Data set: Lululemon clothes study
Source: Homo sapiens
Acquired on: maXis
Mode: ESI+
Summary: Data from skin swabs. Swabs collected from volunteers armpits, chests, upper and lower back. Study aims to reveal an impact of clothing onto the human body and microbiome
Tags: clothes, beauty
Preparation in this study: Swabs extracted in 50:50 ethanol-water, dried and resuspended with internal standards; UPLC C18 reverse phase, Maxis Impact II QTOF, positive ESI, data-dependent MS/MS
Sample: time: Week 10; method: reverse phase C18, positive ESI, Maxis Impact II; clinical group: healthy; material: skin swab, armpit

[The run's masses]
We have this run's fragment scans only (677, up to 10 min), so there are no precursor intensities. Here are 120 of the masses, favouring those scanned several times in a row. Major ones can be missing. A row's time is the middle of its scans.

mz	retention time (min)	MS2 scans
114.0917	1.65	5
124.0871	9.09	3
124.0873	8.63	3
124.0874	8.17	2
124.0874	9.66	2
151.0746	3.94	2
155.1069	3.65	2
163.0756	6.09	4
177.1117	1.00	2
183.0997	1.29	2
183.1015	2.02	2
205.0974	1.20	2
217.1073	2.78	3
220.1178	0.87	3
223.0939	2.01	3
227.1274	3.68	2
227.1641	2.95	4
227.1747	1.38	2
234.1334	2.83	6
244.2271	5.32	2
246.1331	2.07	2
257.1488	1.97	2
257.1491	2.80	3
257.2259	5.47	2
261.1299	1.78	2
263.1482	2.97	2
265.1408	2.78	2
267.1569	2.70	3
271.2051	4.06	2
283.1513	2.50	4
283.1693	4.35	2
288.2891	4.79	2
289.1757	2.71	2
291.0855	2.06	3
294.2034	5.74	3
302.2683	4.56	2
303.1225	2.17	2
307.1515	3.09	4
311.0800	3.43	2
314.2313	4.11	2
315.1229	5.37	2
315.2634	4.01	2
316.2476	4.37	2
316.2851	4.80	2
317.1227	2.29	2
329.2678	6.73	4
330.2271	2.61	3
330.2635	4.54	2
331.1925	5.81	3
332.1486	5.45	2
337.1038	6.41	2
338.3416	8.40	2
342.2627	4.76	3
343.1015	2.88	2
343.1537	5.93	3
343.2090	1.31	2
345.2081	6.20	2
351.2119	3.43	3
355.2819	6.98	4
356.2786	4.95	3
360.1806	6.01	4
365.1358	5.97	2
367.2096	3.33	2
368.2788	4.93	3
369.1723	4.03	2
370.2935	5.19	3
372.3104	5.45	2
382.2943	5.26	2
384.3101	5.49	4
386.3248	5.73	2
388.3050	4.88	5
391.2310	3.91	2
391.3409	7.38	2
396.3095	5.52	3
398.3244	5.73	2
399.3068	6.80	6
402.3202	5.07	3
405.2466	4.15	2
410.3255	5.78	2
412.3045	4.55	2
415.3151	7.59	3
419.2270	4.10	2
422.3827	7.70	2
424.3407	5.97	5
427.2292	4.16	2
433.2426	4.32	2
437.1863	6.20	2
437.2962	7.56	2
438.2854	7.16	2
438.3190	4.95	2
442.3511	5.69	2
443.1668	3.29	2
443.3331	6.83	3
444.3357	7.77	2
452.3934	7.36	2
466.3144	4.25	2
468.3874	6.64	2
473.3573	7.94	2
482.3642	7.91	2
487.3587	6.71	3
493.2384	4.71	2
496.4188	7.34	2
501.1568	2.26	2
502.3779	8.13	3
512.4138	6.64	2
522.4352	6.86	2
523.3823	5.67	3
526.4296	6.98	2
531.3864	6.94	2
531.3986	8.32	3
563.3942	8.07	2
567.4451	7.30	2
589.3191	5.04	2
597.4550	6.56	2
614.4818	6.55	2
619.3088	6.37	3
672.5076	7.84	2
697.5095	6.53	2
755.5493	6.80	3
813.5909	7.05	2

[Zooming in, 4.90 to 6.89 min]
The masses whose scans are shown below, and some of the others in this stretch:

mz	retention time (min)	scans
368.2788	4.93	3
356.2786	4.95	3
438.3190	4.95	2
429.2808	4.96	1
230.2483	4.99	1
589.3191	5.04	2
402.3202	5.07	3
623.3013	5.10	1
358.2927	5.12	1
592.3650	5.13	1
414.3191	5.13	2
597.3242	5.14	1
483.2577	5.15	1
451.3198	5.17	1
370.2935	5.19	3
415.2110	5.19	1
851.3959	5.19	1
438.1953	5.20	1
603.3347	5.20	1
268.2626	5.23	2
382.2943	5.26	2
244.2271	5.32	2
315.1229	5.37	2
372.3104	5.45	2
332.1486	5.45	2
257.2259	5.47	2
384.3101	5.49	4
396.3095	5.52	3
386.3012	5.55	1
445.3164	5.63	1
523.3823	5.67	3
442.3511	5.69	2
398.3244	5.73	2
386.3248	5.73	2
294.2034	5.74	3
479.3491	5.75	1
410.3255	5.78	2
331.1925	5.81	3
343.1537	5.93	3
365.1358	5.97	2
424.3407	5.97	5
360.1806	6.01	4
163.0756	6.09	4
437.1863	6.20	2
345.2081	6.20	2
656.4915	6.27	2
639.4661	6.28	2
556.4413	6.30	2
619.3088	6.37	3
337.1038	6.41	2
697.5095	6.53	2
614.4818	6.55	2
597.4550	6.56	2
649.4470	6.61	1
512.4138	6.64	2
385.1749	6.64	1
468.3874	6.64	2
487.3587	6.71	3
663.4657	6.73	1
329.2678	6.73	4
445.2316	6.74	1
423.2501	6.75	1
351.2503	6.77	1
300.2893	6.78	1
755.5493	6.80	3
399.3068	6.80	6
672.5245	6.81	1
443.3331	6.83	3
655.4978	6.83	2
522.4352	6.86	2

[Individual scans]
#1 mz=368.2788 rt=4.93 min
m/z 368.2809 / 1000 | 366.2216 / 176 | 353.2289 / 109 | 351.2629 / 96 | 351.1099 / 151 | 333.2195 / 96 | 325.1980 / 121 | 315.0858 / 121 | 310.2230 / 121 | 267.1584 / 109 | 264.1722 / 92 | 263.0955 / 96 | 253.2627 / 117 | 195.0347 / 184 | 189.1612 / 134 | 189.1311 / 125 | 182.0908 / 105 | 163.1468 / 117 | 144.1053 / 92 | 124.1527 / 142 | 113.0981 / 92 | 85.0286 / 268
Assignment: Tentative composition C21H38NO4+.

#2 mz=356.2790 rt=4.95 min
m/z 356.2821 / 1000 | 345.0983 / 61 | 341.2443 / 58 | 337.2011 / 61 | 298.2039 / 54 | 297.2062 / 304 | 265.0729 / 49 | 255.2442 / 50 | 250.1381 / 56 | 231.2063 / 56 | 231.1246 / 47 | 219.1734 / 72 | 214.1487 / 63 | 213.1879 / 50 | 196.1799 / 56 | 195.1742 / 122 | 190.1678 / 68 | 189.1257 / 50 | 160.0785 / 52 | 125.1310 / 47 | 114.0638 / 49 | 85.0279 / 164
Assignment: Tentative composition C20H38NO4+.

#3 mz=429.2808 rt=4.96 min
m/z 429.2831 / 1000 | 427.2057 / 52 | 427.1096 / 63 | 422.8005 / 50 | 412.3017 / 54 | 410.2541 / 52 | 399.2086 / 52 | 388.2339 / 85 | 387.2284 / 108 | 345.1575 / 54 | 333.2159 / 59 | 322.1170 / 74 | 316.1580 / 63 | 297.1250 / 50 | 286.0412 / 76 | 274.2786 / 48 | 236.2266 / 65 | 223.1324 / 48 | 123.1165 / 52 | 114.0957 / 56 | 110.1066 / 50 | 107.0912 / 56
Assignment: Ion formula C21H42NaO7+; adduct and structure open. This ion alone may not settle the call.

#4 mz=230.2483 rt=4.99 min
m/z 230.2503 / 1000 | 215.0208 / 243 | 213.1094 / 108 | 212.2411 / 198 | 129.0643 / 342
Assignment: Tentative composition C14H32NO+.

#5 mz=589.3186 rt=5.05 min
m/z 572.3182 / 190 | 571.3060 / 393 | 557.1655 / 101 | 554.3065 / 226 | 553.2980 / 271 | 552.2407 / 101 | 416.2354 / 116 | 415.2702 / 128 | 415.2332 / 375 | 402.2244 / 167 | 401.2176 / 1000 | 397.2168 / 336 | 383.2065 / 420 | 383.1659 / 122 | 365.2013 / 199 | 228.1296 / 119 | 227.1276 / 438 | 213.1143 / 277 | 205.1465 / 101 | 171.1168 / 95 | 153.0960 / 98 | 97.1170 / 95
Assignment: Tentative composition C29H49O12+.
Peak assignments: 171.1168 C13H15+; 213.1143 C11H17O4+; 227.1276 C12H19O4+; 383.1659 C19H27O8+; 383.2065 C20H31O7+; 401.2176 C20H33O8+ (C9H16O4 lost); 415.2332 C21H35O8+ (C8H14O4 lost); 415.2702 C22H39O7+ (C7H10O5 lost); 553.2980 C29H45O10+ (2 H2O lost); 571.3060 C29H47O11+ (H2O lost)

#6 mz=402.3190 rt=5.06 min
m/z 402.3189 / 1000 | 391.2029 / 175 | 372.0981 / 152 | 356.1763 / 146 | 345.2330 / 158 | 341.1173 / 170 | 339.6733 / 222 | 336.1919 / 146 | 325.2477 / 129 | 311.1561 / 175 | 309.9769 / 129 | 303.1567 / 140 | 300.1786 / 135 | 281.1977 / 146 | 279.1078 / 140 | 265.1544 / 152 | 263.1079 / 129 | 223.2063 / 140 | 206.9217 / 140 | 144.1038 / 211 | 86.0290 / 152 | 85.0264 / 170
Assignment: By mass alone: 144.1038 C7H14NO2+.

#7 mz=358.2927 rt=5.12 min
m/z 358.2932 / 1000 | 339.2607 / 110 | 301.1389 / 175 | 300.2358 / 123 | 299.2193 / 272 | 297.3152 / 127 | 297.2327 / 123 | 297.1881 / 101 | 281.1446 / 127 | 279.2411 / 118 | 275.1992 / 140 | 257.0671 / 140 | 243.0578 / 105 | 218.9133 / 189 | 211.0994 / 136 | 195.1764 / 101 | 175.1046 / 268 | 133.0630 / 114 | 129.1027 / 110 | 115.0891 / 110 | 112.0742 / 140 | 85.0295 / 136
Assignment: Tentative composition C20H40NO4+. A better scan would help confirm this.

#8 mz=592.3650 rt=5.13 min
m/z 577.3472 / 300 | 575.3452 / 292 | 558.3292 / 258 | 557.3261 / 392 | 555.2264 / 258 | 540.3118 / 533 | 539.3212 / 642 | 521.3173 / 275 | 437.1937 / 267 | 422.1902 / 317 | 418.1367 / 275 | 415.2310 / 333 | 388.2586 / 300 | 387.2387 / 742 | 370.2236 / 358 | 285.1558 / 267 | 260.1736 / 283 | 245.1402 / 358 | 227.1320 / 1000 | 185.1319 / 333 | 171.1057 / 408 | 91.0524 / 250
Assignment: Tentative composition C29H54NO11+. A better scan would help confirm this.
Peak assignments: 91.0524 C7H7+; 185.1319 C14H17+; 245.1402 C12H21O5+; 285.1558 C11H25O8+; 370.2236 C19H32NO6+; 387.2387 C20H35O7+; 415.2310 C21H35O8+ (C8H19NO3 lost); 539.3212 C29H47O9+ (2 H2O + NH3 lost); 540.3118 C28H46NO9+; 557.3261 C29H49O10+ (H2O + NH3 lost); 558.3292 C28H48NO10+; 575.3452 C29H51O11+ (NH3 lost)

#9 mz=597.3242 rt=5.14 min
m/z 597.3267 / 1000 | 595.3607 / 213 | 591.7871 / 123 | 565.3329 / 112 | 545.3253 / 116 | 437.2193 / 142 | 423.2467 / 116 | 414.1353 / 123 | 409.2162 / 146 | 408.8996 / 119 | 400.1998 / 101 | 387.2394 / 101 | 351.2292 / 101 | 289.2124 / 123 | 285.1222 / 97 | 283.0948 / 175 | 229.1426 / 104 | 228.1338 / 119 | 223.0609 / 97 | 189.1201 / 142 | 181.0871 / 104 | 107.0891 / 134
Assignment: Ion formula C29H50NaO11+; adduct and structure open. This ion alone may not settle the call.

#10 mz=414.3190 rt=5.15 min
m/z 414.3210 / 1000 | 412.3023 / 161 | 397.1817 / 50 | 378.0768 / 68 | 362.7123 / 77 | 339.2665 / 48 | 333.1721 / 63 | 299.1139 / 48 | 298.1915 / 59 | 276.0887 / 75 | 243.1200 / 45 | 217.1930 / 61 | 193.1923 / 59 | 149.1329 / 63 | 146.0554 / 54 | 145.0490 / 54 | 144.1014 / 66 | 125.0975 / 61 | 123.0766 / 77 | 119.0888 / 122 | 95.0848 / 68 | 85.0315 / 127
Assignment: Tentative composition C23H44NO5+. A better scan would help confirm this.

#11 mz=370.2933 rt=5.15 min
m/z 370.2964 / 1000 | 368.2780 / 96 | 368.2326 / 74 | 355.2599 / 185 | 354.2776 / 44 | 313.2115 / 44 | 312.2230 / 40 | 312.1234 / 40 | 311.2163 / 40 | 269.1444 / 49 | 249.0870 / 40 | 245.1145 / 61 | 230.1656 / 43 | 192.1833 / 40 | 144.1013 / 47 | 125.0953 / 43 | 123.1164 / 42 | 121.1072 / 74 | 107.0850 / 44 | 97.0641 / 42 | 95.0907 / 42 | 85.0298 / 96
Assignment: Tentative composition C21H40NO4+. A better scan would help confirm this.

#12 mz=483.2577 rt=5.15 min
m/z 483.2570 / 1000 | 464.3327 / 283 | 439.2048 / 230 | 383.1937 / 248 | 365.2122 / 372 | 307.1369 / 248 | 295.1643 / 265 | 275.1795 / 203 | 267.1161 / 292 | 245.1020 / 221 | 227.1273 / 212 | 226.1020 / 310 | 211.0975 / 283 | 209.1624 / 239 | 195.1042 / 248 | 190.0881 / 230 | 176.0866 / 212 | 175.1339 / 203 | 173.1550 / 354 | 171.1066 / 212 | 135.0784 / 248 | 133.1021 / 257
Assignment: Ion formula C23H40NaO9+; adduct and structure open. This ion alone may not settle the call.

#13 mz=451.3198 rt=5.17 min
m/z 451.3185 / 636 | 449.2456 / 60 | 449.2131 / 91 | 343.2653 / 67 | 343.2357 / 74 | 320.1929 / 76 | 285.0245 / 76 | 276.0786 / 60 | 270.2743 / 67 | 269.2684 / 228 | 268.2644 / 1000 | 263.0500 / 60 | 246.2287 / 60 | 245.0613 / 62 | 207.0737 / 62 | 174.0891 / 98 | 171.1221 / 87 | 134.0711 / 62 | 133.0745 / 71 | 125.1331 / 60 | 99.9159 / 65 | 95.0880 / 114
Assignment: [M+H]+ of C22H46N2O5S; a weak lead is CCCCCCCCCCCCCC(=O)NCCC[N+](C)(C)CC(O)CS(=O)(=O)[O-] or something close to it. A better scan would help confirm this.
Peak assignments: 125.1331 C9H17+; 133.0745 C8H9N2+; 171.1221 C10H19S+; 268.2644 C17H34NO+ (C5H13NO4S lost); 320.1929 C15H30NO4S+ (C7H17NO lost); 343.2653 C20H39O2S+ (C2H8N2O3 lost); 451.3185 C22H47N2O5S+ precursor

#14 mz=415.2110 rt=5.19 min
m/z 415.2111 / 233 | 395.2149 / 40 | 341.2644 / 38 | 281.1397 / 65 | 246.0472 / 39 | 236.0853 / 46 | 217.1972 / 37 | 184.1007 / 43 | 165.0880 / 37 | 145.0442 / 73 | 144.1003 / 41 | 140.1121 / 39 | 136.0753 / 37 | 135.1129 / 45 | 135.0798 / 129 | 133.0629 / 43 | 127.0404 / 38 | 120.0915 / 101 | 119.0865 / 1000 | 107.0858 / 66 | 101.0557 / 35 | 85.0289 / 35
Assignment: C24H31O6+; most likely C24H30O6 as [M+H]+. No structure assigned. A better scan would help confirm this.
Peak assignments: 107.0858 C8H11+; 119.0865 C9H11+; 135.0798 C9H11O+; 281.1397 C15H21O5+ (C9H10O lost); 415.2111 C24H31O6+ precursor

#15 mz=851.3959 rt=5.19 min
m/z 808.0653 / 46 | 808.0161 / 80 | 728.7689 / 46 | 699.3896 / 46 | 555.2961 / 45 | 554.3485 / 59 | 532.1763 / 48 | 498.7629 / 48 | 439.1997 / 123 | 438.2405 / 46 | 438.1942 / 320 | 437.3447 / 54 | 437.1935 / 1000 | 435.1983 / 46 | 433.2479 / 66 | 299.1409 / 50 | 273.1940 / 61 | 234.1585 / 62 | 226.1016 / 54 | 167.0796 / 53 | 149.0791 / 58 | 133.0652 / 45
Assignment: Elutes with scan 14, and the two masses fit one molecule, C24H30O6, as [M+H]+ there and [2M+Na]+ here. So this ion is probably C48H60NaO12+.
Peak assignments: 133.0652 C9H9O+; 149.0791 C6H13O4+

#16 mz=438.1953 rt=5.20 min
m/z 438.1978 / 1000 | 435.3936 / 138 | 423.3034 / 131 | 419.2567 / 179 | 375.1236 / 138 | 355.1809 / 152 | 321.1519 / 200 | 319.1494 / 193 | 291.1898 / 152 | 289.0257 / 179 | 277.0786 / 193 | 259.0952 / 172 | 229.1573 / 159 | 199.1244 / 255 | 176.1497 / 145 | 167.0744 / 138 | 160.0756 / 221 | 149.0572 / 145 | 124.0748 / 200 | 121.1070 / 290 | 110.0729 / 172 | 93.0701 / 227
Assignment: Not annotated.

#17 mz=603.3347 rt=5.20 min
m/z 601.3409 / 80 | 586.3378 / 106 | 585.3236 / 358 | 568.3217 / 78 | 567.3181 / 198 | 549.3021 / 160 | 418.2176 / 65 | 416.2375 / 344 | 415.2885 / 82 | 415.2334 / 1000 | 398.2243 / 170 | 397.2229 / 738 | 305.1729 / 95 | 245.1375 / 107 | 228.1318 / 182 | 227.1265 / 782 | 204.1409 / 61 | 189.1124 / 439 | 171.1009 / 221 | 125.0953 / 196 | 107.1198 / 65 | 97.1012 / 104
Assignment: Tentative composition C30H51O12+.
Peak assignments: 97.1012 C7H13+; 125.0953 C8H13O+; 171.1009 C9H15O3+; 189.1124 C9H17O4+; 227.1265 C12H19O4+; 245.1375 C12H21O5+; 305.1729 C18H25O4+; 397.2229 C21H33O7+; 415.2334 C21H35O8+ (C9H16O4 lost); 549.3021 C30H45O9+ (3 H2O lost); 567.3181 C30H47O10+ (2 H2O lost); 585.3236 C30H49O11+ (H2O lost)

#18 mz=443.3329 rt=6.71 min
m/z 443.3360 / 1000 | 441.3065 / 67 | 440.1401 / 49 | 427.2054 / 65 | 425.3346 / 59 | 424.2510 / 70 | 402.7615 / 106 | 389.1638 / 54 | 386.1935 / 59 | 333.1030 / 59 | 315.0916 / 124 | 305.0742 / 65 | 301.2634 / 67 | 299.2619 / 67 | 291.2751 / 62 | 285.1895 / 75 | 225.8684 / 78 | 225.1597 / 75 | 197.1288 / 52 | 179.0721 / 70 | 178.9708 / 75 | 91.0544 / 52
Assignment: Tentative composition C23H48NaO6+. This ion alone may not settle the call.

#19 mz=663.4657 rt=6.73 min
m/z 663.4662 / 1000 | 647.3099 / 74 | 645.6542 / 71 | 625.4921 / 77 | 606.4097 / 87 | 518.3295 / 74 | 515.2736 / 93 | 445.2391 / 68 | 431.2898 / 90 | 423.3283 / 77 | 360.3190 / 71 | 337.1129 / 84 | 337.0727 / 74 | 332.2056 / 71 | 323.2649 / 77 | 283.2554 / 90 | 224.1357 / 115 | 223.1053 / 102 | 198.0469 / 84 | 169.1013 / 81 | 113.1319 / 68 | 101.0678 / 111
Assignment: Ion formula C33H68NaO11+; adduct and structure open. This ion alone may not settle the call.

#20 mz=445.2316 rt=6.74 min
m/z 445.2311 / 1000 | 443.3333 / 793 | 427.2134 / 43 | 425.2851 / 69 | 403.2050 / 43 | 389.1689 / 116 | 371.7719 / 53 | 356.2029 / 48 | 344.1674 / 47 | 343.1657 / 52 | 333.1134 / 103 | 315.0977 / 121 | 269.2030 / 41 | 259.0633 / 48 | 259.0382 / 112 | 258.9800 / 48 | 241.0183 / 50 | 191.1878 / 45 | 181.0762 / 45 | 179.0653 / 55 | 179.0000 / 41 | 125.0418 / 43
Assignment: Tentative composition C20H39NaO7P+. A better scan would help confirm this.

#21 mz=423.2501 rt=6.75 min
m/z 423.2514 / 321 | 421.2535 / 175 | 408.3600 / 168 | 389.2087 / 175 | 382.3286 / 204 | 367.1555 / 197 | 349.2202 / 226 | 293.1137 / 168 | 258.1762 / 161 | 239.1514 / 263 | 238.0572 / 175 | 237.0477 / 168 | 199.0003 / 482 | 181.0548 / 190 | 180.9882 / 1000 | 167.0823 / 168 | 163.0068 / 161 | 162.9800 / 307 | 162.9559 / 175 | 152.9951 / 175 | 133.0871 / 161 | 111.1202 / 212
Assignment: Tentative composition C20H40O7P+.

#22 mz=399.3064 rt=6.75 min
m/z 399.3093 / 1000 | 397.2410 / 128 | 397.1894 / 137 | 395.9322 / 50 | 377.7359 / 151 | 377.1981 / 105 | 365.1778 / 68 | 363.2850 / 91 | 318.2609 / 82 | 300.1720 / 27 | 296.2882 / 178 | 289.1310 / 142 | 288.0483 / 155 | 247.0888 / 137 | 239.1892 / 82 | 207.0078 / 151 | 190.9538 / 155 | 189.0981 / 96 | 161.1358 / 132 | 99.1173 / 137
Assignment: Tentative composition C21H44NaO5+. This ion alone may not settle the call.

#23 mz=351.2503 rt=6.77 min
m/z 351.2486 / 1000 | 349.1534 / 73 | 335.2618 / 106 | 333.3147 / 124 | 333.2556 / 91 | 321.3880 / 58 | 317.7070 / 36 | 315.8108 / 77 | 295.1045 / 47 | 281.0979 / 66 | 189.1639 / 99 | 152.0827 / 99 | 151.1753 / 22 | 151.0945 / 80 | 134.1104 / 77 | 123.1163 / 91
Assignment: Ion formula C19H36NaO4+; adduct and structure open. This ion alone may not settle the call.

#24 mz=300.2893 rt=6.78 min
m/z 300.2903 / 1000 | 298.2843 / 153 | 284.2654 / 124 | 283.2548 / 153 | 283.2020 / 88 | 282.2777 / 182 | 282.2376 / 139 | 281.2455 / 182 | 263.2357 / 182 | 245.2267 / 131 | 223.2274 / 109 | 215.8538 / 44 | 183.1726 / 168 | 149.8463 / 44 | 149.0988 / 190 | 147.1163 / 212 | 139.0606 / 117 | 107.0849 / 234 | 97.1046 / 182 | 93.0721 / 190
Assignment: Tentative composition C18H38NO2+.

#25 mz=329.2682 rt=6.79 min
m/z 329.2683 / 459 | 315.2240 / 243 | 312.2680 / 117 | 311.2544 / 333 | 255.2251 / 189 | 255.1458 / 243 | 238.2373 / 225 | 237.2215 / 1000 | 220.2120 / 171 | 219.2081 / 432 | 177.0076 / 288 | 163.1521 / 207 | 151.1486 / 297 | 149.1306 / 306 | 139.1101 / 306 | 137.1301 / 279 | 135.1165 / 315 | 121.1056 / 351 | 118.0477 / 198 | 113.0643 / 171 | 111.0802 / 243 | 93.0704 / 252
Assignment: Likely the lipid MG 16:1 (C19H36O4, [M+H]+).

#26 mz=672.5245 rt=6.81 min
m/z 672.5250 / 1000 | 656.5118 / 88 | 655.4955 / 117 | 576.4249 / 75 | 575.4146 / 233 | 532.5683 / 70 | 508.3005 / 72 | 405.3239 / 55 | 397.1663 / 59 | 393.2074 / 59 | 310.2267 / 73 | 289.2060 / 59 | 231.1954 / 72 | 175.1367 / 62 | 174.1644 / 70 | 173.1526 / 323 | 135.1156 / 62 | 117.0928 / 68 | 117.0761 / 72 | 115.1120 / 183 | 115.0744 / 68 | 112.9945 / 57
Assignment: Tentative composition C34H74NO11+. This ion alone may not settle the call.

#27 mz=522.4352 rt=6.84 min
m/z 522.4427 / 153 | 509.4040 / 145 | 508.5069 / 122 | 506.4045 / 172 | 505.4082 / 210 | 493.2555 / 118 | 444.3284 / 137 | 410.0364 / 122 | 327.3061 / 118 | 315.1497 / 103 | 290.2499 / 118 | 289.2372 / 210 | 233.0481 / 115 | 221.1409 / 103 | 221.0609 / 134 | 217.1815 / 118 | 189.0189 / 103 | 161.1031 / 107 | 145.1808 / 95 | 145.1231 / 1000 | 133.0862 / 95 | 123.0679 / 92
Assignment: Tentatively 1,6,11,16,21,26,31-heptaoxacyclopentatriacontane, C1CCOCCCCOCCCCOCCCCOCCCCOCCCCOCCCCOC1 (C28H56O7, [M+NH4]+). A better scan would help confirm this.
Peak assignments: 145.1231 C8H17O2+; 217.1815 C12H25O3+; 289.2372 C16H33O4+; 505.4082 C28H57O7+ (NH3 lost); 506.4045 C27H56NO7+ (CH4 lost); 522.4427 C28H60NO7+ precursor
Candidates for C28H56O7 [M+NH4]+, with the chance of each: 1,6,11,16,21,26,31-heptaoxacyclopentatriacontane, C1CCOCCCCOCCCCOCCCCOCCCCOCCCCOCCCCOC1, p=0.58; something else, p=0.42

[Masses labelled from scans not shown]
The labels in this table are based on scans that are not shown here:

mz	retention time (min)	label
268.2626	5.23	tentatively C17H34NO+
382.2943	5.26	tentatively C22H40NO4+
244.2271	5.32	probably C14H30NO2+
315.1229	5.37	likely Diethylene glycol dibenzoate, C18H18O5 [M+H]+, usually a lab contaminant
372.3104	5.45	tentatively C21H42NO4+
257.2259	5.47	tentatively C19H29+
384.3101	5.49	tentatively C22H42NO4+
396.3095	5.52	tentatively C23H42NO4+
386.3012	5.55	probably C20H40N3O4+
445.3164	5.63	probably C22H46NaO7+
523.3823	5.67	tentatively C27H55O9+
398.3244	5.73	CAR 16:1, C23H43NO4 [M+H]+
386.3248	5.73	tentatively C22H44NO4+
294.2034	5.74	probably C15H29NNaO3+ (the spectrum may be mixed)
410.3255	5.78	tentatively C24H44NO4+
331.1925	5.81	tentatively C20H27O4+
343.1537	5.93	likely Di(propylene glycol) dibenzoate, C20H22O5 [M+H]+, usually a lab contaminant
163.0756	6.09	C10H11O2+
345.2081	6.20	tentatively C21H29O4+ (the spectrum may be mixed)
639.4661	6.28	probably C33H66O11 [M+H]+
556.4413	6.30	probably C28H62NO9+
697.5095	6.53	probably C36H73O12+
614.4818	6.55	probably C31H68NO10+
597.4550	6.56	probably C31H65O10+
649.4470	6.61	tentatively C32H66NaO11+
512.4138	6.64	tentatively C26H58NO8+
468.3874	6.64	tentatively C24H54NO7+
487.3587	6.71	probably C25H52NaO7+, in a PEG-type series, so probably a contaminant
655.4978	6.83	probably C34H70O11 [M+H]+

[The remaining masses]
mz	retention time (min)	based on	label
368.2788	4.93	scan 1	tentatively C21H38NO4+
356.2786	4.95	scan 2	tentatively C20H38NO4+
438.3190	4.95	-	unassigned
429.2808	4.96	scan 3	probably C21H42NaO7+
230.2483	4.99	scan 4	tentatively C14H32NO+
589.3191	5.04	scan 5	tentatively C29H49O12+
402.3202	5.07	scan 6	unassigned
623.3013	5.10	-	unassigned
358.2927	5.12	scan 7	tentatively C20H40NO4+
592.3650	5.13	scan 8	tentatively C29H54NO11+
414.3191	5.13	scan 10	tentatively C23H44NO5+
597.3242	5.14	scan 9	probably C29H50NaO11+
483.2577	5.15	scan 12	probably C23H40NaO9+
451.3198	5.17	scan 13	tentatively CCCCCCCCCCCCCC(=O)NCCC[N+](C)(C)CC(O)CS(=O)(=O)[O-] or an isomer, C22H46N2O5S [M+H]+, usually a lab contaminant
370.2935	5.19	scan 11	tentatively C21H40NO4+
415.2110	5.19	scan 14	probably C24H30O6 [M+H]+
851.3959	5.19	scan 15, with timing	probably [2M+Na]+ of the molecule that gives 415.2110 (C24H30O6)
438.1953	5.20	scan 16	unassigned
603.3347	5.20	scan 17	tentatively C30H51O12+
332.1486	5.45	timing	probably [M+NH4]+ of the molecule that gives 315.1229 (likely Diethylene glycol dibenzoate), usually a lab contaminant
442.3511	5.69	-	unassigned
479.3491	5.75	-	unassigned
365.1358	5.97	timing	probably [M+Na]+ of the molecule that gives 343.1537 (likely Di(propylene glycol) dibenzoate), usually a lab contaminant
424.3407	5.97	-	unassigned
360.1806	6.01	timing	probably [M+NH4]+ of the molecule that gives 343.1537 (likely Di(propylene glycol) dibenzoate), usually a lab contaminant
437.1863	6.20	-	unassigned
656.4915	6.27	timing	probably [M+NH4]+ of the molecule that gives 639.4661 (C33H66O11)
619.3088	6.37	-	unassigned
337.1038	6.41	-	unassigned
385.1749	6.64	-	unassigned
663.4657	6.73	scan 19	probably C33H68NaO11+
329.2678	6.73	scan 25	likely MG 16:1, C19H36O4 [M+H]+
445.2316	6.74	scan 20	tentatively C20H39NaO7P+
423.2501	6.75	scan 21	tentatively C20H40O7P+
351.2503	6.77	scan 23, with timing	probably [M+Na]+ of the molecule that gives 329.2678 (likely MG 16:1)
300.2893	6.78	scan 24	tentatively C18H38NO2+
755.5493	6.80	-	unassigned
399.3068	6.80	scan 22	tentatively C21H44NaO5+, in a PEG-type series, so probably a contaminant
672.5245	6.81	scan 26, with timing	probably [M+NH4]+ of the molecule that gives 655.4978 (C34H70O11)
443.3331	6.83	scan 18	tentatively C23H48NaO6+, in a PEG-type series, so probably a contaminant
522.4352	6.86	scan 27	tentatively 1,6,11,16,21,26,31-heptaoxacyclopentatriacontane, C28H56O7 [M+NH4]+, usually a lab contaminant

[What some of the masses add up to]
- At 5.19 min, 2 masses probably come from one molecule, C24H30O6: 415.2110 [M+H]+ and 851.3959 [2M+Na]+.
- At 5.37 min, 2 masses probably come from one molecule, likely Diethylene glycol dibenzoate (C18H18O5), usually a lab contaminant: 315.1229 [M+H]+ and 332.1486 [M+NH4]+.
- At 5.93 min, 3 masses probably come from one molecule, likely Di(propylene glycol) dibenzoate (C20H22O5), usually a lab contaminant: 343.1537 [M+H]+, 365.1358 [M+Na]+ and 360.1806 [M+NH4]+.
- At 6.28 min, 2 masses probably come from one molecule, C33H66O11: 639.4661 [M+H]+ and 656.4915 [M+NH4]+.
- At 6.73 min, 2 masses probably come from one molecule, likely MG 16:1 (C19H36O4): 329.2678 [M+H]+ and 351.2503 [M+Na]+.
- At 6.83 min, 2 masses probably come from one molecule, C34H70O11: 655.4978 [M+H]+ and 672.5245 [M+NH4]+.